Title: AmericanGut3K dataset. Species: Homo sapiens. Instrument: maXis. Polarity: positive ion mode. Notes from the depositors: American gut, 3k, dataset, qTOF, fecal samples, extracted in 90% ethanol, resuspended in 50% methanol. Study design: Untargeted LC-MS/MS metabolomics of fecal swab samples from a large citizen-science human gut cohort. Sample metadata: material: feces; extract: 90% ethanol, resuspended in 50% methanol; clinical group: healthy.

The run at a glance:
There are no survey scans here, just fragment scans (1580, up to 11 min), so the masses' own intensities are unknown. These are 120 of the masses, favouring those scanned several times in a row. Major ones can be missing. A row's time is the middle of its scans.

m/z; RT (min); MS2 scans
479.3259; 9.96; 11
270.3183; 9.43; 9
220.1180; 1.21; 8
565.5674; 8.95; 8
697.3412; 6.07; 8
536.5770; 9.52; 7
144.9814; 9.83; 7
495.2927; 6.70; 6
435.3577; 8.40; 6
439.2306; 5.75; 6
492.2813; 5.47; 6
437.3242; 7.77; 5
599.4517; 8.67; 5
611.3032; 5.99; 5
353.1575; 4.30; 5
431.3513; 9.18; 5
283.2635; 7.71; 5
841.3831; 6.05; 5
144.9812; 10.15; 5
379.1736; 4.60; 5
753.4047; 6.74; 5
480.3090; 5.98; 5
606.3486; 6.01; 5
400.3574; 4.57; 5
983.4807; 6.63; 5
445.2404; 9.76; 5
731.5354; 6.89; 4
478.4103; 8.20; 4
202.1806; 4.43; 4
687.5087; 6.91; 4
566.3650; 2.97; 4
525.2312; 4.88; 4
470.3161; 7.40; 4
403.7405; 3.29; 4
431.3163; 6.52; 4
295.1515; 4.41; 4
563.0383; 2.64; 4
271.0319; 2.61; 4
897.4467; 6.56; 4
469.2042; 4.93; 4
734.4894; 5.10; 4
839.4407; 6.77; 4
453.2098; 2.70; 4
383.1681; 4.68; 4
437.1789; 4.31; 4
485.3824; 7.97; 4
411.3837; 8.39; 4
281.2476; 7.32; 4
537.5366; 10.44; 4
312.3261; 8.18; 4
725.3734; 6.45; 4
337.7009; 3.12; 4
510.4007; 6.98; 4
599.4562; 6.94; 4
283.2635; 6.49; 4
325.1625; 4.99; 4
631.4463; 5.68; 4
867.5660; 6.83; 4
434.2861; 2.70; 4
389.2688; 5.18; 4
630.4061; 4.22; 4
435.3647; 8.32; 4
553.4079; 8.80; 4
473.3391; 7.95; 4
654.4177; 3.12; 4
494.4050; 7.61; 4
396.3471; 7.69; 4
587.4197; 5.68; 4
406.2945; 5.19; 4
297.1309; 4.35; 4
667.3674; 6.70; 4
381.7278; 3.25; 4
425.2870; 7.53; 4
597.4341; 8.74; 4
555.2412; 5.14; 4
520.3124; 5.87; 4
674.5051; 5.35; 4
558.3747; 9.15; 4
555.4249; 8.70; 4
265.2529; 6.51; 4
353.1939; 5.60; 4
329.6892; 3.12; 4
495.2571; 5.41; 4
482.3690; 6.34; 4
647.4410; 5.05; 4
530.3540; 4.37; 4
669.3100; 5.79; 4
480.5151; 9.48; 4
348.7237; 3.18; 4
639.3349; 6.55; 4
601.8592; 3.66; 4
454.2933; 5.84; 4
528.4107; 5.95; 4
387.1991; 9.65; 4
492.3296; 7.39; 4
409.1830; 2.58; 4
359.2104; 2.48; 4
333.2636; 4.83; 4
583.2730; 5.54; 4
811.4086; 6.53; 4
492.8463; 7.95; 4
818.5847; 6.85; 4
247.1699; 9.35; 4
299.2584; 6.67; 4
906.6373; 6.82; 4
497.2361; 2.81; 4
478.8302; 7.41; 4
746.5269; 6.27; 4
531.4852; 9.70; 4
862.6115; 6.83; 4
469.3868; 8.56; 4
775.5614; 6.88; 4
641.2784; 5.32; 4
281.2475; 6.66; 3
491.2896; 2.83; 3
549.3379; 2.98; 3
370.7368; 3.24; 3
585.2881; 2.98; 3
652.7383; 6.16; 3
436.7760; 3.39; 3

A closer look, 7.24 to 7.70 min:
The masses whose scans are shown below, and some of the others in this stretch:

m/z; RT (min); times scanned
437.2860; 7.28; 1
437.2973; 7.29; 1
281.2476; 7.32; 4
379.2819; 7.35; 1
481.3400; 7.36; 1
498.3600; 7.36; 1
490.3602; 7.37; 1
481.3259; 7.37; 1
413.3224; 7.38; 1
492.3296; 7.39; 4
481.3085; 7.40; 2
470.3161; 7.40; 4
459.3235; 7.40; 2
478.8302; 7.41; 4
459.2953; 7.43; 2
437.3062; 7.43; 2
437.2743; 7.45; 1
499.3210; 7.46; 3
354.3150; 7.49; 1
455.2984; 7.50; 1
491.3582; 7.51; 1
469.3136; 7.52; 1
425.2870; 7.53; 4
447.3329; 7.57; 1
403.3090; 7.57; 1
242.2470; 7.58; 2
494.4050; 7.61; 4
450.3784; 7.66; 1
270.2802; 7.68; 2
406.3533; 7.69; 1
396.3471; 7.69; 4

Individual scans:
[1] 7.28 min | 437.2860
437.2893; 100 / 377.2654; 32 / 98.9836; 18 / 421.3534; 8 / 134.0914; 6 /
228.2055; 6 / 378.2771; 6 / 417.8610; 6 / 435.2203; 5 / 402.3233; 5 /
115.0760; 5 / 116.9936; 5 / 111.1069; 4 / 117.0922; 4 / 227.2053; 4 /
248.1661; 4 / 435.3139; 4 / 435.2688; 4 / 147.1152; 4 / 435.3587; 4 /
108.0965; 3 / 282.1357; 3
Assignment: Tentative composition C23H42NaO6+. This scan alone may not settle the call.

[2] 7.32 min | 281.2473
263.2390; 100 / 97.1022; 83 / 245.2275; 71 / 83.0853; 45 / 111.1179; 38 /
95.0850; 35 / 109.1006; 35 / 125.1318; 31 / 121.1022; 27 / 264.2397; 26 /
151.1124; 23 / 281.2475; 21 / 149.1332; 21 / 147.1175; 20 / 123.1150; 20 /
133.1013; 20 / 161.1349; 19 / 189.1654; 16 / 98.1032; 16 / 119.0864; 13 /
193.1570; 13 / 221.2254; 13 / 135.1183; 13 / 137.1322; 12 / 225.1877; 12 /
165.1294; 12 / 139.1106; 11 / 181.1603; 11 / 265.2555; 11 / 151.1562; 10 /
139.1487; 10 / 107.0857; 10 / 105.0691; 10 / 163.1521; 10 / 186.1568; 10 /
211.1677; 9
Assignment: The ion is C18H33O2+. This scan alone may not settle the call.

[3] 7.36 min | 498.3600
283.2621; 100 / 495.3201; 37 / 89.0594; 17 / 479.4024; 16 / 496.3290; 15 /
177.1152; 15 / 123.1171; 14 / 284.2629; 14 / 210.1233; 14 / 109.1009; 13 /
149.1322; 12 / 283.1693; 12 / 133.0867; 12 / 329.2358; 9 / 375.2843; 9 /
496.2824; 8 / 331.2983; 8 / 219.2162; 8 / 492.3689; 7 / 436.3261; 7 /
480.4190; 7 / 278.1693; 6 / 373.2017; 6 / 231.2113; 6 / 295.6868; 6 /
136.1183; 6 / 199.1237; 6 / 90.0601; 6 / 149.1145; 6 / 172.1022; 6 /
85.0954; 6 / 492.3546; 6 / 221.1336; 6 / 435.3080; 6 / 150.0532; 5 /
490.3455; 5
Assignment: By mass alone: 149.1322 C11H17+, 123.1171 C9H15+, 109.1009 C8H13+, 89.0594 C4H9O2+. Commonly read as 89.0594 (polyethylene glycol unit), though other structures fit.

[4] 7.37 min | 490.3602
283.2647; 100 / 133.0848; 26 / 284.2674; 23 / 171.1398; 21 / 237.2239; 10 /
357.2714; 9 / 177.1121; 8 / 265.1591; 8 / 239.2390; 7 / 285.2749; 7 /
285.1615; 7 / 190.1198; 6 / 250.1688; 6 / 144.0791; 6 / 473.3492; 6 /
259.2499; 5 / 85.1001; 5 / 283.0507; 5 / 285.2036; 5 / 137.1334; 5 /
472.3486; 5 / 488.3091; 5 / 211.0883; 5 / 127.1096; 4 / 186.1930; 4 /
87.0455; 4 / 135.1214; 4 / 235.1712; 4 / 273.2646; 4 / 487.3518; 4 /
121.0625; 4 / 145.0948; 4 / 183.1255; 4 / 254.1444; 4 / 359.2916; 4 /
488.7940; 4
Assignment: Tentative composition C30H49O5+. The selected precursor is its M+1 isotope peak.

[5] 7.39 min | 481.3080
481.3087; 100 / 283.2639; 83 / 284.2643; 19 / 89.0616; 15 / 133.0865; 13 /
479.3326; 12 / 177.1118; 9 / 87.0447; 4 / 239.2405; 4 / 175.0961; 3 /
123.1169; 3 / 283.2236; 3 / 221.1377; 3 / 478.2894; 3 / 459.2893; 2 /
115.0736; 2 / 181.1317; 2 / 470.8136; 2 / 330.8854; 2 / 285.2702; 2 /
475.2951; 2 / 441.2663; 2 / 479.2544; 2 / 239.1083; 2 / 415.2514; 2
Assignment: Tentative composition C29H46KO3+. Another ion of the same compound would help confirm this. (p = 0.51).
Peak assignments:
  87.0447 = C4H7O2+
  283.2639 = C18H35O2+ (C11H11KO lost)
  481.3087 = precursor

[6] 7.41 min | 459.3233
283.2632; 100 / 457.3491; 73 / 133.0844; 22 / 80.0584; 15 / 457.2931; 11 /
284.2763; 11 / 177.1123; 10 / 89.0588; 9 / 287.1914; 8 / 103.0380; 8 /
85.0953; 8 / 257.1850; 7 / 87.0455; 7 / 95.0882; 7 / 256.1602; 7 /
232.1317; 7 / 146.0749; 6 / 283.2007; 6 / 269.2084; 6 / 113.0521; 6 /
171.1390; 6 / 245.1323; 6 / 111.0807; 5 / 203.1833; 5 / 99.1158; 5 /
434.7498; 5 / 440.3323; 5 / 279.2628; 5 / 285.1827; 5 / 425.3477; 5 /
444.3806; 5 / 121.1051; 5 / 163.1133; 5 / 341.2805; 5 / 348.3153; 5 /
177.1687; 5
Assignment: Tentative composition C27H43N2O4+. This scan alone may not settle the call.

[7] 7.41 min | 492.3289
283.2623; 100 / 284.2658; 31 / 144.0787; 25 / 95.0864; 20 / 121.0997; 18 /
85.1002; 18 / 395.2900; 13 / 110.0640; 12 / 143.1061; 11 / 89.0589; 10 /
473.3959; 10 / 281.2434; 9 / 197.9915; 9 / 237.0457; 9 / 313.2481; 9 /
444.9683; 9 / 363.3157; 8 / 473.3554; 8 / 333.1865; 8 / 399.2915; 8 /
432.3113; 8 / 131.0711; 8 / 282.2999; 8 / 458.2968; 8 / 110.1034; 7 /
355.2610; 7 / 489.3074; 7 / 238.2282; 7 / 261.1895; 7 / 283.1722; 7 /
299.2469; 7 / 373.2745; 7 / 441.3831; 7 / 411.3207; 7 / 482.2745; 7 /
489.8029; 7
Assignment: Tentative composition C28H46NO6+. This scan alone may not settle the call. (p = 0.60).
Peak assignments:
  85.1002 = C6H13+
  143.1061 = C8H15O2+
  283.2623 = C18H35O2+
  355.2610 = C24H35O2+ (C4H11NO4 lost)
  373.2745 = C24H37O3+ (C4H9NO3 lost)
  432.3113 = C26H42NO4+ (C2H4O2 lost)

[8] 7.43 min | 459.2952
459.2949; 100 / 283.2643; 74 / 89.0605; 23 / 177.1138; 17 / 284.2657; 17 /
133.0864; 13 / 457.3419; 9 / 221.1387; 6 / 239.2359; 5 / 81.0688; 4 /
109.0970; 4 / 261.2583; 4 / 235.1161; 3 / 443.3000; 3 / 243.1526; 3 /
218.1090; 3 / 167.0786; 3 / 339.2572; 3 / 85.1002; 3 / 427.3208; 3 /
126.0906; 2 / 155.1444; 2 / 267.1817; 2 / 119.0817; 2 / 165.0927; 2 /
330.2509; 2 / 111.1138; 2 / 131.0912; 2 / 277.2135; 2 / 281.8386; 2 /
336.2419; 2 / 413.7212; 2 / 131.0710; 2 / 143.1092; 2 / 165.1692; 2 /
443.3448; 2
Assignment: Tentative composition C24H43O8+. This scan alone may not settle the call. (p = 0.80).
Peak assignments:
  81.0688 = C6H9+
  89.0605 = C4H9O2+
  221.1387 = C10H21O5+
  235.1161 = C10H19O6+
  239.2359 = C16H31O+
  261.2583 = C19H33+ (C5H10O8 lost)
  283.2643 = C18H35O2+ (C6H8O6 lost)
  459.2949 = precursor

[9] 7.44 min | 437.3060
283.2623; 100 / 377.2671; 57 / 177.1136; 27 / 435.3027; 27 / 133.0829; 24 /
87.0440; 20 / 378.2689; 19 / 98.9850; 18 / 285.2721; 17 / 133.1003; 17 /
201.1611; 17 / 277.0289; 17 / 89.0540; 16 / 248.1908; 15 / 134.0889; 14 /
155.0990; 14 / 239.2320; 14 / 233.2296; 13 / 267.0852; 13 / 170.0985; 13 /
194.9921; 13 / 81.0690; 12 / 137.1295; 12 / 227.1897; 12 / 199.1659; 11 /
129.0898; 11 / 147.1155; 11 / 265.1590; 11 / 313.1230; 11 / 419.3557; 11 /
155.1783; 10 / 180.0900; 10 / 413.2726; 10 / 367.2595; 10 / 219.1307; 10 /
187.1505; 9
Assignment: By mass alone: 155.1783 C11H23+, 87.0440 C4H7O2+, 81.0690 C6H9+.

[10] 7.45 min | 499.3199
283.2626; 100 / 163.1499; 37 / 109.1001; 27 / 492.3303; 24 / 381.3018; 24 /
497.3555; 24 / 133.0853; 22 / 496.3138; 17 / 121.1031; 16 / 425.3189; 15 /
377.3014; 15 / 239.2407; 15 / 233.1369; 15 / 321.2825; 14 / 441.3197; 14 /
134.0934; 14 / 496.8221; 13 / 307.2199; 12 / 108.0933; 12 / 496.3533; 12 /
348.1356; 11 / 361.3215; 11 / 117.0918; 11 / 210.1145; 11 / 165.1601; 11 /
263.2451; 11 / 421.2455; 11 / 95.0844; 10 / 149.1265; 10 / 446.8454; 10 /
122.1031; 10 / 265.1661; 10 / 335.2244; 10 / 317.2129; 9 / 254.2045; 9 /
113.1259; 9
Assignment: Neutral losses: C2H2O3 to 425.3189. By mass alone: 117.0918 C6H13O2+, 109.1001 C8H13+.

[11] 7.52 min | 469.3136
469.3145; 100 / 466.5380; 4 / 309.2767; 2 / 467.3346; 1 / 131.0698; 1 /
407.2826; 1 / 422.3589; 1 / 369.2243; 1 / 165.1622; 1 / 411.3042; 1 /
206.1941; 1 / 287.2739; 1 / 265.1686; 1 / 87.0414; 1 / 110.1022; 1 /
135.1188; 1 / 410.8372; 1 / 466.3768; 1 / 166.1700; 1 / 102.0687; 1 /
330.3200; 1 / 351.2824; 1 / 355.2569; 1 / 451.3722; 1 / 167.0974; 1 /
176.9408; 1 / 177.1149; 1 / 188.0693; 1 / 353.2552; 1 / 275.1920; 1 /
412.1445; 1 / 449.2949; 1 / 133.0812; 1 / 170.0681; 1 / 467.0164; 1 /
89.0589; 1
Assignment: Tentative composition C26H45O7+. This scan alone may not settle the call.

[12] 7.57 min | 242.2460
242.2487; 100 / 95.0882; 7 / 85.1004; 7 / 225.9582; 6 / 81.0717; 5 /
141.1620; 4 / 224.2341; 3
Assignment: Tentative composition C15H32NO+. This scan alone may not settle the call.

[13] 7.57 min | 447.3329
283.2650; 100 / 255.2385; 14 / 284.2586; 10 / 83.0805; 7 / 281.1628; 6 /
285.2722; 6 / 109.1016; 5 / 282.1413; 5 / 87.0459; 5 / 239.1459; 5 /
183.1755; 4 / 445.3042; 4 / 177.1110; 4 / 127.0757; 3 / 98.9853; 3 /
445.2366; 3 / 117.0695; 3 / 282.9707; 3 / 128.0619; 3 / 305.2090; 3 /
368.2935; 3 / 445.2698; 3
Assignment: Tentative composition C24H47O7+. This scan alone may not settle the call.

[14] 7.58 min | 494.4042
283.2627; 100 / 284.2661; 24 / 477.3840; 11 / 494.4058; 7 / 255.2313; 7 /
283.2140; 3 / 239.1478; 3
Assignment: The ion is C26H56NO7+. Some main peaks are unassigned, so the spectrum may be mixed.

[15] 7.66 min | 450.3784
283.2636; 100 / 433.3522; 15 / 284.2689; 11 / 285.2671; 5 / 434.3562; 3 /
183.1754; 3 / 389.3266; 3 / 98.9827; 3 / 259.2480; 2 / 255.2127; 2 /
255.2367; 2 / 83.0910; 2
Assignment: The ion is C24H52NO6+. Some main peaks are unassigned, so the spectrum may be mixed.

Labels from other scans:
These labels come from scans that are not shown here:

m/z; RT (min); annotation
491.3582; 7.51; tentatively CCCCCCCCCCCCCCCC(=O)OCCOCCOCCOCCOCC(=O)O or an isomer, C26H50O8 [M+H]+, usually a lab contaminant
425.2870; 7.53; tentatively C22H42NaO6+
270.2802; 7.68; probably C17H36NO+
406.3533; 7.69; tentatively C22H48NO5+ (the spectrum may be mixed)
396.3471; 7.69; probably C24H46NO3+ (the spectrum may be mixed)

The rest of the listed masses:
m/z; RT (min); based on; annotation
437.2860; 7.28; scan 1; tentatively C23H42NaO6+
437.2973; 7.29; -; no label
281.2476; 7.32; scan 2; probably C18H33O2+
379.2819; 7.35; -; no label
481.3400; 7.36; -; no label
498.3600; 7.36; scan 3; no label
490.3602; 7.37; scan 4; perhaps an isotope peak of C30H49O5+
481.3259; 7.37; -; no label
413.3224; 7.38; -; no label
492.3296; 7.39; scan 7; tentatively C28H46NO6+
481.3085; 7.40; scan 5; tentatively C29H46KO3+
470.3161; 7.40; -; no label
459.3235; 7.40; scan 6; tentatively C27H43N2O4+
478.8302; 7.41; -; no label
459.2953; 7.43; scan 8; tentatively C24H43O8+
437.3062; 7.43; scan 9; no label
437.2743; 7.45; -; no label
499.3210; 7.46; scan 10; no label
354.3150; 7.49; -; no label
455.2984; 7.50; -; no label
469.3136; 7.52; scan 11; tentatively C26H45O7+
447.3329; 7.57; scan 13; tentatively C24H47O7+
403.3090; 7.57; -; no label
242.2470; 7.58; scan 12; tentatively C15H32NO+
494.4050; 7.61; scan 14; probably C26H56NO7+ (the spectrum may be mixed)
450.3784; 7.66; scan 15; probably C24H52NO6+ (the spectrum may be mixed)